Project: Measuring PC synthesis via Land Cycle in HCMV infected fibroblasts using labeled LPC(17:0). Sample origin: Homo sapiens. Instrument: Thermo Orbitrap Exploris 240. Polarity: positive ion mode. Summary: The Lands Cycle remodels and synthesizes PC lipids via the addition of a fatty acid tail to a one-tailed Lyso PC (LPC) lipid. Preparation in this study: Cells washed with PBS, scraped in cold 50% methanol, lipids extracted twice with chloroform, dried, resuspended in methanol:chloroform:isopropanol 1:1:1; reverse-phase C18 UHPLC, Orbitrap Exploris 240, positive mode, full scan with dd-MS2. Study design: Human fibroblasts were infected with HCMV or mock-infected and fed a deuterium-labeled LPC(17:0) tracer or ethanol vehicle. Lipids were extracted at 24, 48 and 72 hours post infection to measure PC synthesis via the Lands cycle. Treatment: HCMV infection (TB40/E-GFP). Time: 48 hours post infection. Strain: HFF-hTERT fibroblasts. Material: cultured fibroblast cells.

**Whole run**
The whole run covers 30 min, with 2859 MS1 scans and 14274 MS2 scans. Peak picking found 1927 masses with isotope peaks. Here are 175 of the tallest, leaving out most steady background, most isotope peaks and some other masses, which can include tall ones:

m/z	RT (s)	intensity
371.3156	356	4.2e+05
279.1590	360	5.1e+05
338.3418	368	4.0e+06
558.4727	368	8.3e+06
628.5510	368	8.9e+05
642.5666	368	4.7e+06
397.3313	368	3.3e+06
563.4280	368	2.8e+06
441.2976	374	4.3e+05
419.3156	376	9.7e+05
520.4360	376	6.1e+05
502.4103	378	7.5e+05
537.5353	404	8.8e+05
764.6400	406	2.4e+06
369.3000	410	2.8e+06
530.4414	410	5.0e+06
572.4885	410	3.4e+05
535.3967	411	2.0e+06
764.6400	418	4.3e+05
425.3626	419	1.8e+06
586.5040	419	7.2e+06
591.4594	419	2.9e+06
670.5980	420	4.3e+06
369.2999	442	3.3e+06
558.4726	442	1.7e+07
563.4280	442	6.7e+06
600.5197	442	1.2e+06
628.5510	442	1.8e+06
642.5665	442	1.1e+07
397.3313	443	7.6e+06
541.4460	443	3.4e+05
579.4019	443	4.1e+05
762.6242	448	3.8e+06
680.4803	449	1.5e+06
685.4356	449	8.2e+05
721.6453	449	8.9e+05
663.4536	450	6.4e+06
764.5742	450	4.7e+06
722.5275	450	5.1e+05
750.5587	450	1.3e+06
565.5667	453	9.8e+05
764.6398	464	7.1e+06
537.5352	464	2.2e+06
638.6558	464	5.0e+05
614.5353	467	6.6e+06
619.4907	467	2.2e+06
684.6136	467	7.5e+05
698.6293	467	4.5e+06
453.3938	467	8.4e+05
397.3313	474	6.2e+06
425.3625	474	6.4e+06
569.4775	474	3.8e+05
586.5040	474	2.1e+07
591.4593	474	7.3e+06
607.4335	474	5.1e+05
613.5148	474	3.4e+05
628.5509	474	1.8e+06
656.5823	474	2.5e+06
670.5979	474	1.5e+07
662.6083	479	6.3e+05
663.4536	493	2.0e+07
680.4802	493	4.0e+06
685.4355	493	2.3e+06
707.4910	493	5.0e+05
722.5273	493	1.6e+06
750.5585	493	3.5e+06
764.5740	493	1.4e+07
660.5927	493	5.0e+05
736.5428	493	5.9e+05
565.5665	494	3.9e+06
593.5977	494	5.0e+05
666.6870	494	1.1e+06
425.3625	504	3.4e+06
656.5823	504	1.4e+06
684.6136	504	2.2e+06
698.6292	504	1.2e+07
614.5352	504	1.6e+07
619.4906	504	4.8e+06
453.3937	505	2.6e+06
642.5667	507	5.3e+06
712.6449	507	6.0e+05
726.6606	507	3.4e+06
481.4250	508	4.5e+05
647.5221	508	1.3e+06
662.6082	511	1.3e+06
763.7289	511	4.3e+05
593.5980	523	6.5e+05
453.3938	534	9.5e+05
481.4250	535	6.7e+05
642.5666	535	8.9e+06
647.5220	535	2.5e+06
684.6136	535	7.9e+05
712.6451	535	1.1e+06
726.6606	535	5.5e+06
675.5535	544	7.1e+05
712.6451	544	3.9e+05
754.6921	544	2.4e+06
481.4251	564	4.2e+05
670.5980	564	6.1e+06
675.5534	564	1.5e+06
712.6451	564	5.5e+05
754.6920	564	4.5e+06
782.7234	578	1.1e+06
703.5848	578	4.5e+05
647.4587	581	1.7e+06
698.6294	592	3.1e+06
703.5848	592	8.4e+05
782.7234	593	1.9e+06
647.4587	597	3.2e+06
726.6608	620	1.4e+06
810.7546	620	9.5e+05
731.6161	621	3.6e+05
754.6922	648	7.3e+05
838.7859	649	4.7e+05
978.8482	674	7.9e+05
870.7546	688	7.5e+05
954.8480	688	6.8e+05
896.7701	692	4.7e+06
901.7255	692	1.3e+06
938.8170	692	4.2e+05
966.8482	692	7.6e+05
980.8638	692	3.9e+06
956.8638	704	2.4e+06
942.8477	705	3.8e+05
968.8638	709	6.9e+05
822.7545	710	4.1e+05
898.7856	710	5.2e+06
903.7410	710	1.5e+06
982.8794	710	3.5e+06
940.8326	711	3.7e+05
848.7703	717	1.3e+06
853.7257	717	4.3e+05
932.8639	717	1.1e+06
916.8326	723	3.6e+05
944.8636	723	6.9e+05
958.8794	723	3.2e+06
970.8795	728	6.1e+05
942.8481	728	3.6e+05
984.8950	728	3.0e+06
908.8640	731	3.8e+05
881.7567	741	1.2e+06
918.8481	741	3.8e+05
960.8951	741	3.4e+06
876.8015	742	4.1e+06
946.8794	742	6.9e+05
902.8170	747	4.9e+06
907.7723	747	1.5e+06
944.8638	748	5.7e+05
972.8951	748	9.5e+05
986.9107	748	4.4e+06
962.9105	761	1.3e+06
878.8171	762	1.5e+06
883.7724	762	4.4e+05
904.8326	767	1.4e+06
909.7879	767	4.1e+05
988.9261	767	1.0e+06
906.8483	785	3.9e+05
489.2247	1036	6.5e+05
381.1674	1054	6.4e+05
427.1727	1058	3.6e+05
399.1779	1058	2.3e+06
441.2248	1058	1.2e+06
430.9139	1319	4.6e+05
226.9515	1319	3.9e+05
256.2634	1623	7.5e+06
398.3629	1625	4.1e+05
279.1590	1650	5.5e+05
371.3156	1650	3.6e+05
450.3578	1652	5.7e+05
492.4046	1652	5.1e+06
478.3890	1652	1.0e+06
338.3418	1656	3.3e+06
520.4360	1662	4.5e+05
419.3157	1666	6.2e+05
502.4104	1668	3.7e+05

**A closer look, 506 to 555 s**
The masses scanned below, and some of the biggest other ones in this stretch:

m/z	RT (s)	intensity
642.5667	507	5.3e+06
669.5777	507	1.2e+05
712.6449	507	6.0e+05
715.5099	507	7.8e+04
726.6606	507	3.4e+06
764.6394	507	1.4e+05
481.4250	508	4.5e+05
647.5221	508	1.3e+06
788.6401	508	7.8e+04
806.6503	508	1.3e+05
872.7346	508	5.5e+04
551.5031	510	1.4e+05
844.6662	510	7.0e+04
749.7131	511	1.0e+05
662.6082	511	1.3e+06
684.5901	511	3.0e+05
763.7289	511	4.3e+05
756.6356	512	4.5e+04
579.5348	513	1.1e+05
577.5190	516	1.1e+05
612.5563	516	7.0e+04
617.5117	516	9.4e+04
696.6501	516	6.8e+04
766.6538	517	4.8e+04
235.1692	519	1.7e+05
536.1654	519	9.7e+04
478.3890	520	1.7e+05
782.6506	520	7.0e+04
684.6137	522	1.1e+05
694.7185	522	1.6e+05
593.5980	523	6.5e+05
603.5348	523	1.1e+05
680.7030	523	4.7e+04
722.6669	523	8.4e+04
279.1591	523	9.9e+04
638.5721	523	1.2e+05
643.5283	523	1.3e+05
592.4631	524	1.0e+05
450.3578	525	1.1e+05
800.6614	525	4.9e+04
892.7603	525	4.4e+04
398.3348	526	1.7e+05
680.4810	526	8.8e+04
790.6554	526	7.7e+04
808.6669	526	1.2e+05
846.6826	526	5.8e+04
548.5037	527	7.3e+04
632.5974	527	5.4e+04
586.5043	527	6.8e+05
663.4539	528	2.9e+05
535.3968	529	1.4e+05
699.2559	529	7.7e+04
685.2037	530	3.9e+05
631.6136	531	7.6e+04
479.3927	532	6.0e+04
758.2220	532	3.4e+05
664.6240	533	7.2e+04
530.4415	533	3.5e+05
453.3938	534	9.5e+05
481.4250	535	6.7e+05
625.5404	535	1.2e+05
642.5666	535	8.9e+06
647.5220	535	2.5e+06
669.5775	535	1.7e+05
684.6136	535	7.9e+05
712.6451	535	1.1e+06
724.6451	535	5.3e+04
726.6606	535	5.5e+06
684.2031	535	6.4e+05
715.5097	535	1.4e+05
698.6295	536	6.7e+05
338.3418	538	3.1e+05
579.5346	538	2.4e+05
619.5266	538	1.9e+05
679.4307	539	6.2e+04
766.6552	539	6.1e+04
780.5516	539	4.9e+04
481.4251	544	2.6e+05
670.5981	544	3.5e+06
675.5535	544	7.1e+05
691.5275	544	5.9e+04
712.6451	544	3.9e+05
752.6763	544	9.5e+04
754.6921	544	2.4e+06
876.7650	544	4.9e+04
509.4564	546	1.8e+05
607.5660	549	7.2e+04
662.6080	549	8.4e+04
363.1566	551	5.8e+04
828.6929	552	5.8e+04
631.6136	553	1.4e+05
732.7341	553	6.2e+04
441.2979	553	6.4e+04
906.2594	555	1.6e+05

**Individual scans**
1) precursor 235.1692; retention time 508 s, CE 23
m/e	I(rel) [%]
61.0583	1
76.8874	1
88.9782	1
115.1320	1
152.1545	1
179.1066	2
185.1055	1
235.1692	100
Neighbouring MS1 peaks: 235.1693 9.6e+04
Ion formula probably C15H23O2+.

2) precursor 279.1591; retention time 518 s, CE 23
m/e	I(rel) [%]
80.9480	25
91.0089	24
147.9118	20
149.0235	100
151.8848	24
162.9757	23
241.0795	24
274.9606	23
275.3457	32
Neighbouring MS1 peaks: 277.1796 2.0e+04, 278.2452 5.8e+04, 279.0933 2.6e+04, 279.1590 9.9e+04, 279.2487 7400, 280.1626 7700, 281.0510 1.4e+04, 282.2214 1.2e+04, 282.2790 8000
Ion formula probably C16H23O4+.

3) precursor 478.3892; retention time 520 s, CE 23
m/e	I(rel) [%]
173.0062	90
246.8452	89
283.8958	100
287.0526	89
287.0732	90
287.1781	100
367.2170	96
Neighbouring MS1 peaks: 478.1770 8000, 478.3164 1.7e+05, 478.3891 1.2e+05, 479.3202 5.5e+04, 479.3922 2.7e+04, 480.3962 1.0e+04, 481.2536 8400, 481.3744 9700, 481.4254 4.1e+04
Ion formula probably C29H52NO4+. A better scan would help confirm this. Much of the strong signal is not assigned to this ion. The spectrum may be mixed.

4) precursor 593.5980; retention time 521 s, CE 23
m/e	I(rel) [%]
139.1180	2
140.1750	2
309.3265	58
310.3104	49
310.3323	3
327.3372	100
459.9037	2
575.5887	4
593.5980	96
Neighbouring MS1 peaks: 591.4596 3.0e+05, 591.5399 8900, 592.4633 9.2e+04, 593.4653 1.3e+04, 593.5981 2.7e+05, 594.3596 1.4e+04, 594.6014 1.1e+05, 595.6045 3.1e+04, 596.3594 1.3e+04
Ion formula C38H77N2O2+; adduct and structure open. Confidence 1.00.
Annotated peaks: m/z 309.3265 C20H41N2+; m/z 310.3104 C20H40NO+; m/z 327.3372 C20H43N2O+; m/z 593.5980 C38H77N2O2+ precursor

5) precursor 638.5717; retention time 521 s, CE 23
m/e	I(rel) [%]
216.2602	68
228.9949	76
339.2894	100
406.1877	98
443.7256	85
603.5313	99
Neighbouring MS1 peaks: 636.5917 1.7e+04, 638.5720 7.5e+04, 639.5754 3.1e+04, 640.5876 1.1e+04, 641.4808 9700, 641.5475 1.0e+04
DG 18:1_18:1, C39H72O5, [M+NH4]+; diacylglycerol by its class-specific fragments.
Annotated peaks: m/z 339.2894 C21H39O3+

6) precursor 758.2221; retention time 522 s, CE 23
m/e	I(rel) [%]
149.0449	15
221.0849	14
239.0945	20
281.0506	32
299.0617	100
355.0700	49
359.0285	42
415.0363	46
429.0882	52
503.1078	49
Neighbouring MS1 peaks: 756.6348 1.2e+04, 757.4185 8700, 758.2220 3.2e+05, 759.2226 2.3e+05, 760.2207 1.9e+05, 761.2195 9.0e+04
Formula: undetermined. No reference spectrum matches.

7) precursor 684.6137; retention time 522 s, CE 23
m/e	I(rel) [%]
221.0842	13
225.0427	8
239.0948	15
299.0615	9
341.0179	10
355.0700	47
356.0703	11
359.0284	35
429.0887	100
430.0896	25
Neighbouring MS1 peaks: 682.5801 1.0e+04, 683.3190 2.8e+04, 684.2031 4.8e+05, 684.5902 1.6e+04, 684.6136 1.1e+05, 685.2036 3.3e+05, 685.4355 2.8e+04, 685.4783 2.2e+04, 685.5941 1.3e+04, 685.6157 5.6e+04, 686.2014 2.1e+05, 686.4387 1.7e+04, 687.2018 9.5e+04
Reads as siloxane background ion. Confidence 0.95. The spectrum may be mixed.

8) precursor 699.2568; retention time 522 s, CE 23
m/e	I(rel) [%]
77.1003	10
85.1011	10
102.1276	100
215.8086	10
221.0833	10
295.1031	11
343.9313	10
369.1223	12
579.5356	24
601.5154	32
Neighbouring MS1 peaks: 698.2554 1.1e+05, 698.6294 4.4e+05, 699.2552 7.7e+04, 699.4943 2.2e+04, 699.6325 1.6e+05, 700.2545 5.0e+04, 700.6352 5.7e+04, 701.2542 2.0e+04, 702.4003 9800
Formula: undetermined. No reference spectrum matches. The spectrum may be mixed.

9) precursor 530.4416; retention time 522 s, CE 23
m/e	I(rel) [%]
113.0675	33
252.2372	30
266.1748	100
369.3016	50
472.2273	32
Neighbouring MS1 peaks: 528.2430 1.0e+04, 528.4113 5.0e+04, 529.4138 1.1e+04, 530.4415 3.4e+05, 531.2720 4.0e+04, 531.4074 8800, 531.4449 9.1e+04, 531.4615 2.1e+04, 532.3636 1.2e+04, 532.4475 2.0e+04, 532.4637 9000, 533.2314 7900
Ion formula probably C30H60NO6+.

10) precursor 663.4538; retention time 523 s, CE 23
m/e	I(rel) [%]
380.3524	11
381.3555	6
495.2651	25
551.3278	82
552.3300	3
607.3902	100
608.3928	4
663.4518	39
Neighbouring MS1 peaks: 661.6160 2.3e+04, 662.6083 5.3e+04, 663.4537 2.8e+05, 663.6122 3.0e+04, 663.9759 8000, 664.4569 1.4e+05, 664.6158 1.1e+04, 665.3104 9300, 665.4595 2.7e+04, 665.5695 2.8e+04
Likely Tris(2,4-di-tert-butylphenyl)phosphate, CC(C)(C)c1ccc(OP(=O)(Oc2ccc(C(C)(C)C)cc2C(C)(C)C)Oc2ccc(C(C)(C)C)cc2C(C)(C)C)c(C(C)(C)C)c1 (C42H63O4P, [M+H]+). Confidence 0.78. Class: Organic phosphoric acids and derivatives.
Annotated peaks: m/z 495.2651 C30H40O4P+; m/z 551.3278 C34H48O4P+; m/z 607.3902 C38H56O4P+ loss of C4H8; m/z 663.4518 C42H64O4P+ precursor
Ranked candidates for C42H63O4P [M+H]+: Tris(2,4-di-tert-butylphenyl)phosphate, CC(C)(C)c1ccc(OP(=O)(Oc2ccc(C(C)(C)C)cc2C(C)(C)C)Oc2ccc(C(C)(C)C)cc2C(C)(C)C)c(C(C)(C)C)c1 0.78; something else 0.22

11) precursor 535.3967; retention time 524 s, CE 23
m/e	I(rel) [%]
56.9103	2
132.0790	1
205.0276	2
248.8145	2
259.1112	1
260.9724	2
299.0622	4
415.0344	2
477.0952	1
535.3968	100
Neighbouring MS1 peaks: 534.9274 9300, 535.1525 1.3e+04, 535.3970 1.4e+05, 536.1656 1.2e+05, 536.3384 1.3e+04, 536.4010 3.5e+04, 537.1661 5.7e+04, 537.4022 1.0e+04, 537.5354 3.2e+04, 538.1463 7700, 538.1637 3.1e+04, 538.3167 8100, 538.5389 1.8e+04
Ion formula probably C30H56NaO6+. This ion alone may not settle the call.

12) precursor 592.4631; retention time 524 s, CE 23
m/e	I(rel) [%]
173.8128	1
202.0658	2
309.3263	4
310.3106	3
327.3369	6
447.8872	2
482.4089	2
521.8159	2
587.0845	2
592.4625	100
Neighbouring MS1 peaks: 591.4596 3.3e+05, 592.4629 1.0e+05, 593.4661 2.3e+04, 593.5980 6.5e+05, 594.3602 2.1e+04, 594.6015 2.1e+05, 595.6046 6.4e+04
Ion formula probably C34H64NaO6+. What was isolated is the M+1 isotope of that ion.

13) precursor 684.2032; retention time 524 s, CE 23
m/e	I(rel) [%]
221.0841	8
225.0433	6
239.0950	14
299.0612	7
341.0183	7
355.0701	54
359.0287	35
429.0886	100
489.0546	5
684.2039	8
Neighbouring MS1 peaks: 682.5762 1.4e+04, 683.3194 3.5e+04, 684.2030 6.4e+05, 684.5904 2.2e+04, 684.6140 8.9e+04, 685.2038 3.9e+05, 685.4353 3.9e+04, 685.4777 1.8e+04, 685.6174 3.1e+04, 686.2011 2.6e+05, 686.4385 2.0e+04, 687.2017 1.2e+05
Reads as siloxane background ion. Confidence 0.95.

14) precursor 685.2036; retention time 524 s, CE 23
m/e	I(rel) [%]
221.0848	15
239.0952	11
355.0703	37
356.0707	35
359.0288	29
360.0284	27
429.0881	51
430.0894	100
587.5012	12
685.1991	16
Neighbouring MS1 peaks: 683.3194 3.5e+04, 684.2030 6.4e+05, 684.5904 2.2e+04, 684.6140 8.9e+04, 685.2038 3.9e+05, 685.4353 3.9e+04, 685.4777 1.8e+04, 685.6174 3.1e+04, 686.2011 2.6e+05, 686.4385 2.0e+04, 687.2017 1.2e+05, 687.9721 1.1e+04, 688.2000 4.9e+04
Reads as siloxane background ion. Confidence 0.95.

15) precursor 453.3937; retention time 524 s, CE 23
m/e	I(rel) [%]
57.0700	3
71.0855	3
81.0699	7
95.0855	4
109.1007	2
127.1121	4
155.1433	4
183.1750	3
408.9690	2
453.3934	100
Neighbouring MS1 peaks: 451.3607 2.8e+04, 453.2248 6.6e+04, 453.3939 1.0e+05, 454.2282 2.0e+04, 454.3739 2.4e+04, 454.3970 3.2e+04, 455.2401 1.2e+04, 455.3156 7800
Ion formula probably C28H53O4+.
Annotated peaks: m/z 57.0700 C4H9+; m/z 71.0855 C5H11+; m/z 81.0699 C6H9+; m/z 95.0855 C7H11+; m/z 109.1007 C8H13+; m/z 127.1121 C8H15O+; m/z 155.1433 C10H19O+; m/z 183.1750 C12H23O+; m/z 453.3934 C28H53O4+ precursor

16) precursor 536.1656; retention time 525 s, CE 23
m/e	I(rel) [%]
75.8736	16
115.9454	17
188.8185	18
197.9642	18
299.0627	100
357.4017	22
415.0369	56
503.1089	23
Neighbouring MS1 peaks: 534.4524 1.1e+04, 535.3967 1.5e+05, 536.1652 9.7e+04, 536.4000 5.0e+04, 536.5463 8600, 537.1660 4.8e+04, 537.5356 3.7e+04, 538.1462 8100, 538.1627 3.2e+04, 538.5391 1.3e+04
Reads as siloxane background ion. Confidence 0.95.

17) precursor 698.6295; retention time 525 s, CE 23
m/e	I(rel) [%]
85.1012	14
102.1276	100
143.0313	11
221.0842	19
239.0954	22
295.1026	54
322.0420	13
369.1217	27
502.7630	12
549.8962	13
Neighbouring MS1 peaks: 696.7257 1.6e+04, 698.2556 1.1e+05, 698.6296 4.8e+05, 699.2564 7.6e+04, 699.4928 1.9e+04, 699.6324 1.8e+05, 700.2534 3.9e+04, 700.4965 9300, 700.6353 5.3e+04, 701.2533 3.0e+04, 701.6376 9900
Ion formula probably C42H84NO6+. A better scan would help confirm this.

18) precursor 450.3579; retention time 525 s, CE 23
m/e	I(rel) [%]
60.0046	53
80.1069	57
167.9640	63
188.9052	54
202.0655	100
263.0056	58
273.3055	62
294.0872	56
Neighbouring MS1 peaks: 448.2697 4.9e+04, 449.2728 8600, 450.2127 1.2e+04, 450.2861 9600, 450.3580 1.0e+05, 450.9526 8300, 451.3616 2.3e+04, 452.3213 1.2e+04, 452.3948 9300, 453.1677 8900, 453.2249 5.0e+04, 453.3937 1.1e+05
Ion formula probably C27H48NO4+. Much of the strong signal is not assigned to this ion.

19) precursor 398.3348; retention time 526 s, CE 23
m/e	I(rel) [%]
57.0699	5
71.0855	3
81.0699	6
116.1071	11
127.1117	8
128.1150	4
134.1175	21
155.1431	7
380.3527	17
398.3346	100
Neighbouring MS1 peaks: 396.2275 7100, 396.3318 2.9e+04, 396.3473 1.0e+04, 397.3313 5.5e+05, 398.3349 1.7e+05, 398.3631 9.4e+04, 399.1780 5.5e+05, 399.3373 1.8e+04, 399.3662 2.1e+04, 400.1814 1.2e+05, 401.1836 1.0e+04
Ion formula C24H45O4+; adduct and structure open. What was isolated is the M+1 isotope of that ion.

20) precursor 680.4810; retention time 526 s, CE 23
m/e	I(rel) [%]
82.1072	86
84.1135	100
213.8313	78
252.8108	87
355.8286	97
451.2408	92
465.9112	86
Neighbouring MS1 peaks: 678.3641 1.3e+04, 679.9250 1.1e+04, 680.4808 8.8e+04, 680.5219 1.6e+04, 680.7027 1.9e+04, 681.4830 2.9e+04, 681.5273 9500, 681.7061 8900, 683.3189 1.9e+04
Ion formula C42H67NO4P+; adduct and structure open. This ion alone may not settle the call. Much of the strong signal is not assigned to this ion.

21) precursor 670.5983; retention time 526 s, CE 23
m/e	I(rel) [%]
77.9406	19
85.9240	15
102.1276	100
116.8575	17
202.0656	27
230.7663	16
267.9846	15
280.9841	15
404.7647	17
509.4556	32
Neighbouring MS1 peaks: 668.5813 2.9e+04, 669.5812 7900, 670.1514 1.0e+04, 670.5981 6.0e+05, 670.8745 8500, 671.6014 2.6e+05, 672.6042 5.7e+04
Ion formula probably C40H80NO6+.

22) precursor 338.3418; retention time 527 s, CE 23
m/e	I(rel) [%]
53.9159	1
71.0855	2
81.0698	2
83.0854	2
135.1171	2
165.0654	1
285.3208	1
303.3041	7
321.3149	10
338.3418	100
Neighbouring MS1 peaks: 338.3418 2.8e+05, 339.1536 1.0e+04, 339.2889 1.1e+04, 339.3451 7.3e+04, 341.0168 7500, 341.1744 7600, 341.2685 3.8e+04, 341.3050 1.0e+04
Ion formula C22H44NO+; adduct and structure open. Confidence 0.92.
Annotated peaks: m/z 71.0855 C5H11+; m/z 81.0698 C6H9+; m/z 83.0854 C6H11+; m/z 135.1171 C10H15+; m/z 303.3041 C22H39+ loss of H2O + NH3; m/z 321.3149 C22H41O+ loss of NH3; m/z 338.3418 C22H44NO+ precursor

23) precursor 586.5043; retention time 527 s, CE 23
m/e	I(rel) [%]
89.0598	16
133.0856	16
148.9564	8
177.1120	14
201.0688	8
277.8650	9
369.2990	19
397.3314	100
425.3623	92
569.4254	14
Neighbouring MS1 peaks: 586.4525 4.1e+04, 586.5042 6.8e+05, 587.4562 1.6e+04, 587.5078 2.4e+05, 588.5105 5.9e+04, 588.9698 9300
Ion formula probably C34H68NO6+.
Annotated peaks: m/z 369.2990 C22H41O4+; m/z 397.3314 C24H45O4+; m/z 425.3623 C26H49O4+

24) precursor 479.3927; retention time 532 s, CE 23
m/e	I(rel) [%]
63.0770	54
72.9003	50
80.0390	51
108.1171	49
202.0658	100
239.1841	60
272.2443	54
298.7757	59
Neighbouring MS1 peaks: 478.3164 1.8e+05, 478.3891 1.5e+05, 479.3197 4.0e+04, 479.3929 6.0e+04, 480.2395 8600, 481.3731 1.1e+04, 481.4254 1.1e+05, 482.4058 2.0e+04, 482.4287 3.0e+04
Ion formula probably C29H52NO4+. What was isolated is the M+1 isotope of that ion.

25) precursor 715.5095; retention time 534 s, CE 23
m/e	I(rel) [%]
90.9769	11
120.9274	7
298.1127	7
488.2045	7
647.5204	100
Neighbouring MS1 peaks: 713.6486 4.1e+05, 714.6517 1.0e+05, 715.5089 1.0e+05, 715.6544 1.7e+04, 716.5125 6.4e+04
Tentative formulas, best first: C38H71N2O10+ 0.26. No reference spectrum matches.

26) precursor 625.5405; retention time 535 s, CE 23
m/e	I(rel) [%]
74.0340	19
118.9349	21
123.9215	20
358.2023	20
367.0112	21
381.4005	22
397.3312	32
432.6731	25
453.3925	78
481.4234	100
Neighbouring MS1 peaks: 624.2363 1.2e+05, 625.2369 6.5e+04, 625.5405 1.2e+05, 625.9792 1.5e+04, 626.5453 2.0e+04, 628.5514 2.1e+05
Ion formula probably C38H73O6+.

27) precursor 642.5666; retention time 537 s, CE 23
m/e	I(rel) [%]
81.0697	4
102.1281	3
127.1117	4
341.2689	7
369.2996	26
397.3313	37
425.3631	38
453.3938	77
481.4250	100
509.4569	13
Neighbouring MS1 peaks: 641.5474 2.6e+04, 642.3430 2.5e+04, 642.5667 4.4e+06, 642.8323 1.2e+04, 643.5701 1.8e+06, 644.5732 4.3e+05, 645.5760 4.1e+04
Ion formula probably C38H76NO6+.
Annotated peaks: m/z 127.1117 C8H15O+; m/z 341.2689 C20H37O4+; m/z 369.2996 C22H41O4+; m/z 397.3313 C24H45O4+; m/z 425.3631 C26H49O4+; m/z 453.3938 C28H53O4+; m/z 481.4250 C30H57O4+; m/z 509.4569 C32H61O4+

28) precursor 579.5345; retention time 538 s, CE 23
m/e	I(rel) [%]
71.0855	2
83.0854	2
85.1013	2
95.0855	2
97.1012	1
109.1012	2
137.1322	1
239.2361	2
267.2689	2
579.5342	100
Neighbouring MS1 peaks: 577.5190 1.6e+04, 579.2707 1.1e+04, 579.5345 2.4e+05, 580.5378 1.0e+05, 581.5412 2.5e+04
Ion formula C37H71O4+; adduct and structure open. Confidence 0.99.
Annotated peaks: m/z 71.0855 C5H11+; m/z 83.0854 C6H11+; m/z 85.1013 C6H13+; m/z 95.0855 C7H11+; m/z 97.1012 C7H13+; m/z 109.1012 C8H13+; m/z 137.1322 C10H17+; m/z 239.2361 C16H31O+; m/z 267.2689 C18H35O+; m/z 579.5342 C37H71O4+ precursor

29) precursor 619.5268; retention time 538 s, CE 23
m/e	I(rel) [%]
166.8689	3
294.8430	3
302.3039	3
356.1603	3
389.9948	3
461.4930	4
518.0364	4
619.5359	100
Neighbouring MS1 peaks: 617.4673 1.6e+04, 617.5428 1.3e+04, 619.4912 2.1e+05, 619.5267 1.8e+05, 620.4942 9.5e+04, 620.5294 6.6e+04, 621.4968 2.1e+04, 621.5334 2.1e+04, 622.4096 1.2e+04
Ion formula probably C37H72NaO5+. This ion alone may not settle the call. The spectrum may be mixed.

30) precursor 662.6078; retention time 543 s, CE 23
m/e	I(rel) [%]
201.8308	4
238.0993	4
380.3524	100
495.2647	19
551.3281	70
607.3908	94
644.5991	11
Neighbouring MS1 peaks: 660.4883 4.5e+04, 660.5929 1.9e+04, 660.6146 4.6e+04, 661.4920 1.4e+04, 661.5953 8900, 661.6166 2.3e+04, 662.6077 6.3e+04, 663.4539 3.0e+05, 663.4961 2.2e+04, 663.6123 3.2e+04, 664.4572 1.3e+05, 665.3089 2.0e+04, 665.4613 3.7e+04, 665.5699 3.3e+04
Ion formula C42H80NO4+; adduct and structure open. Much of the strong signal is not assigned to this ion.

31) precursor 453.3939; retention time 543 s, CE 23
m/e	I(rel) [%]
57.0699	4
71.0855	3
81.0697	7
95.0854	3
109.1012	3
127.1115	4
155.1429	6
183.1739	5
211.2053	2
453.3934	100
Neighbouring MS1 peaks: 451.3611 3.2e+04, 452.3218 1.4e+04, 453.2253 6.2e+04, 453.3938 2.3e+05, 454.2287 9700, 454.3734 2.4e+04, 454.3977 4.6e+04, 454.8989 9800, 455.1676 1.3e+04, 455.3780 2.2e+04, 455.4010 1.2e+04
Comes out with scan 27, which has this ion among its fragments, so it may be a piece formed before the scan. Going by this scan only: Ion formula C28H53O4+; adduct and structure open. Confidence 0.94.
Annotated peaks: m/z 57.0699 C4H9+; m/z 71.0855 C5H11+; m/z 81.0697 C6H9+; m/z 95.0854 C7H11+; m/z 109.1012 C8H13+; m/z 127.1115 C8H15O+; m/z 155.1429 C10H19O+; m/z 183.1739 C12H23O+; m/z 211.2053 C14H27O+; m/z 453.3934 C28H53O4+ precursor

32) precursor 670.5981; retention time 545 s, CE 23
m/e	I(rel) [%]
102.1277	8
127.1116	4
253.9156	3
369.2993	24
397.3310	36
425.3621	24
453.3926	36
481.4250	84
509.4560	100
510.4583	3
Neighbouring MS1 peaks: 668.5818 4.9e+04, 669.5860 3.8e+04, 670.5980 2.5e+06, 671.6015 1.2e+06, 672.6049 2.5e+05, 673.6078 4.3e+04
Ion formula C40H80NO6+; adduct and structure open. Confidence 0.99. Class: Glycerolipids.
Annotated peaks: m/z 369.2993 C22H41O4+; m/z 397.3310 C24H45O4+; m/z 425.3621 C26H49O4+; m/z 453.3926 C28H53O4+; m/z 481.4250 C30H57O4+; m/z 509.4560 C32H61O4+

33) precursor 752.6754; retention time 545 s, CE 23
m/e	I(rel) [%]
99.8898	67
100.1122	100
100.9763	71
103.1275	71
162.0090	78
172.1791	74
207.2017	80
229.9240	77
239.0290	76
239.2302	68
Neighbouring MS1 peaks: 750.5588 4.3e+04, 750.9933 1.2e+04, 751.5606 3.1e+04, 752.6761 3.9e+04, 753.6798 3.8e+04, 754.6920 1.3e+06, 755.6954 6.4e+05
Ion formula probably C46H90NO6+. A better scan would help confirm this. Much of the strong signal is not assigned to this ion.

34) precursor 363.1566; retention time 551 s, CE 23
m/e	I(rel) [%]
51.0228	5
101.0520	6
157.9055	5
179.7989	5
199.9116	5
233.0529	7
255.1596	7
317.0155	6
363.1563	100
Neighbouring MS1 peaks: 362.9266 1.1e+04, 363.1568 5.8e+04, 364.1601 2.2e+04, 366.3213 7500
Ion formula probably C21H24NaO4+. This ion alone may not settle the call.

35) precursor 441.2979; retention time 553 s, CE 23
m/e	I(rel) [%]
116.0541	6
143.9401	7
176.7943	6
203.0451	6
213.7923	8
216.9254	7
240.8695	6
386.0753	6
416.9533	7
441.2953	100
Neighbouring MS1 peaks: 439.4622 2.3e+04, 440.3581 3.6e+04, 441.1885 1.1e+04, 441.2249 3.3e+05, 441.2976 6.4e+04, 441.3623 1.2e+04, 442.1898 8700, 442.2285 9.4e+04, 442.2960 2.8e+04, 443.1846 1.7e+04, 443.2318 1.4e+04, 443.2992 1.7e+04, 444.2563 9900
Ion formula probably C26H42NaO4+. This ion alone may not settle the call. The spectrum may be mixed.

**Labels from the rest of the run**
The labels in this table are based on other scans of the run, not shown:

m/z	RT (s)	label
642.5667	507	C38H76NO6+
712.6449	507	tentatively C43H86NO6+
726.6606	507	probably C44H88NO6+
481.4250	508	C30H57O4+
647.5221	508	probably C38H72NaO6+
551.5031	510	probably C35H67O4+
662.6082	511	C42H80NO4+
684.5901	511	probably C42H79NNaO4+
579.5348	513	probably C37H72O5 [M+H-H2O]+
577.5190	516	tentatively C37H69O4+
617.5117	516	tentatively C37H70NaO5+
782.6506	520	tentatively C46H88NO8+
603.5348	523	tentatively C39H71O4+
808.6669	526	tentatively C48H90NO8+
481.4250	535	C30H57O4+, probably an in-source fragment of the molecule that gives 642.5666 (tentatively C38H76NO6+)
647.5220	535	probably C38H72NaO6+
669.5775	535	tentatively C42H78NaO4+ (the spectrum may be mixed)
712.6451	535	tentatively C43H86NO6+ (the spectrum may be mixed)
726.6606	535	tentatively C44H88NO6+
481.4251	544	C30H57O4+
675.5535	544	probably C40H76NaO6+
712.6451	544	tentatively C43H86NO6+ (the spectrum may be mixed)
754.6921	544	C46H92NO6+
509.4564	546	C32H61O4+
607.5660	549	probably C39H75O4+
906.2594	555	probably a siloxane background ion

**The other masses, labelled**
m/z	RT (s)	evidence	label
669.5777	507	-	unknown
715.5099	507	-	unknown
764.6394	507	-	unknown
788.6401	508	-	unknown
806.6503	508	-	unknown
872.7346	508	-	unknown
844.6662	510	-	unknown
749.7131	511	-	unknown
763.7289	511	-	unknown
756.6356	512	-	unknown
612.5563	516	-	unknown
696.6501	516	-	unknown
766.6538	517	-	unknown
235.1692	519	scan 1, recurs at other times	tentatively C15H23O2+ (perhaps background, or a peak's tail)
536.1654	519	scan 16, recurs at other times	probably a siloxane background ion (perhaps background, or a peak's tail)
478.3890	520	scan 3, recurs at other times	tentatively C29H52NO4+ (the spectrum may be mixed) (perhaps background, or a peak's tail)
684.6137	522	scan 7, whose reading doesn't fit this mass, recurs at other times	unknown (perhaps background, or a peak's tail)
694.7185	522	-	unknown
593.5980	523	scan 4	C38H77N2O2+
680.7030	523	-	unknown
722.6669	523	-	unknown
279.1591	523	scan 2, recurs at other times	tentatively C16H23O4+ (perhaps background, or a peak's tail)
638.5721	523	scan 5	DG 18:1_18:1, C39H72O5 [M+NH4]+
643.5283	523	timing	probably [M+Na]+ of the molecule that gives 638.5721 (DG 18:1_18:1)
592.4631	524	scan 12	perhaps an isotope peak of C34H64NaO6+
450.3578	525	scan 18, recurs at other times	tentatively C27H48NO4+ (the spectrum may be mixed) (perhaps background, or a peak's tail)
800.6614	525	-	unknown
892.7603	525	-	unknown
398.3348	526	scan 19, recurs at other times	perhaps an isotope peak of C24H45O4+ (perhaps background, or a peak's tail)
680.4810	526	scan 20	probably C42H67NO4P+ (the spectrum may be mixed)
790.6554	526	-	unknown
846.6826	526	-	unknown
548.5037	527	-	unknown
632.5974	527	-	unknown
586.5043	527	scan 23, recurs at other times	tentatively C34H68NO6+ (perhaps background, or a peak's tail)
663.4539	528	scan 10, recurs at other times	likely Tris(2,4-di-tert-butylphenyl)phosphate, C42H63O4P [M+H]+, usually a lab contaminant (perhaps background, or a peak's tail)
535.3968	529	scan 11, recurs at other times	tentatively C30H56NaO6+ (perhaps background, or a peak's tail)
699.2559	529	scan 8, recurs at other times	unknown (perhaps background, or a peak's tail)
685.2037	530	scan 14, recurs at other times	probably a siloxane background ion (perhaps background, or a peak's tail)
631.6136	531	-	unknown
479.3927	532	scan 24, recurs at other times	perhaps an isotope peak of C29H52NO4+ (perhaps background, or a peak's tail)
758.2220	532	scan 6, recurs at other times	unknown (perhaps background, or a peak's tail)
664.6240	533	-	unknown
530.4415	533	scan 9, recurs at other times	tentatively C30H60NO6+ (perhaps background, or a peak's tail)
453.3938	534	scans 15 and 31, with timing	C28H53O4+, probably an in-source fragment of the molecule that gives 642.5666 (tentatively C38H76NO6+)
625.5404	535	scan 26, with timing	probably [M+H]+ of the molecule that gives 647.5220 (C38H72O6)
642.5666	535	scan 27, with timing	probably [M+NH4]+ of the molecule that gives 647.5220 (C38H72O6)
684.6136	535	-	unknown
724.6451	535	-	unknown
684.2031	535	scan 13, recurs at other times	probably a siloxane background ion (perhaps background, or a peak's tail)
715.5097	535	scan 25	unknown
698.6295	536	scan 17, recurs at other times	tentatively C42H84NO6+ (perhaps background, or a peak's tail)
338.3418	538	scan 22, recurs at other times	C22H44NO+ (perhaps background, or a peak's tail)
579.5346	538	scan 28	C37H71O4+
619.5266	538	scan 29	tentatively C37H72NaO5+ (the spectrum may be mixed)
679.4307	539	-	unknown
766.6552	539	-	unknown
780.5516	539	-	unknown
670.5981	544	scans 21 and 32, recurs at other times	tentatively C40H80NO6+ (perhaps background, or a peak's tail)
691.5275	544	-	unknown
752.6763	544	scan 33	tentatively C46H90NO6+ (the spectrum may be mixed)
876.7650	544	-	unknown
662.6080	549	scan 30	probably C42H80NO4+ (the spectrum may be mixed)
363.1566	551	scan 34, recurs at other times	tentatively C21H24NaO4+ (perhaps background, or a peak's tail)
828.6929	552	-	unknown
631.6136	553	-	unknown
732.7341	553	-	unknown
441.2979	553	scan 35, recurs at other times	tentatively C26H42NaO4+ (the spectrum may be mixed) (perhaps background, or a peak's tail)

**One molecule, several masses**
- At 523 s, 2 masses probably come from one molecule, DG 18:1_18:1 (C39H72O5): 638.5721 [M+NH4]+ and 643.5283 [M+Na]+.
- At 535 s, 3 masses probably come from one molecule, C38H72O6: 647.5220 [M+Na]+, 625.5404 [M+H]+ and 642.5666 [M+NH4]+.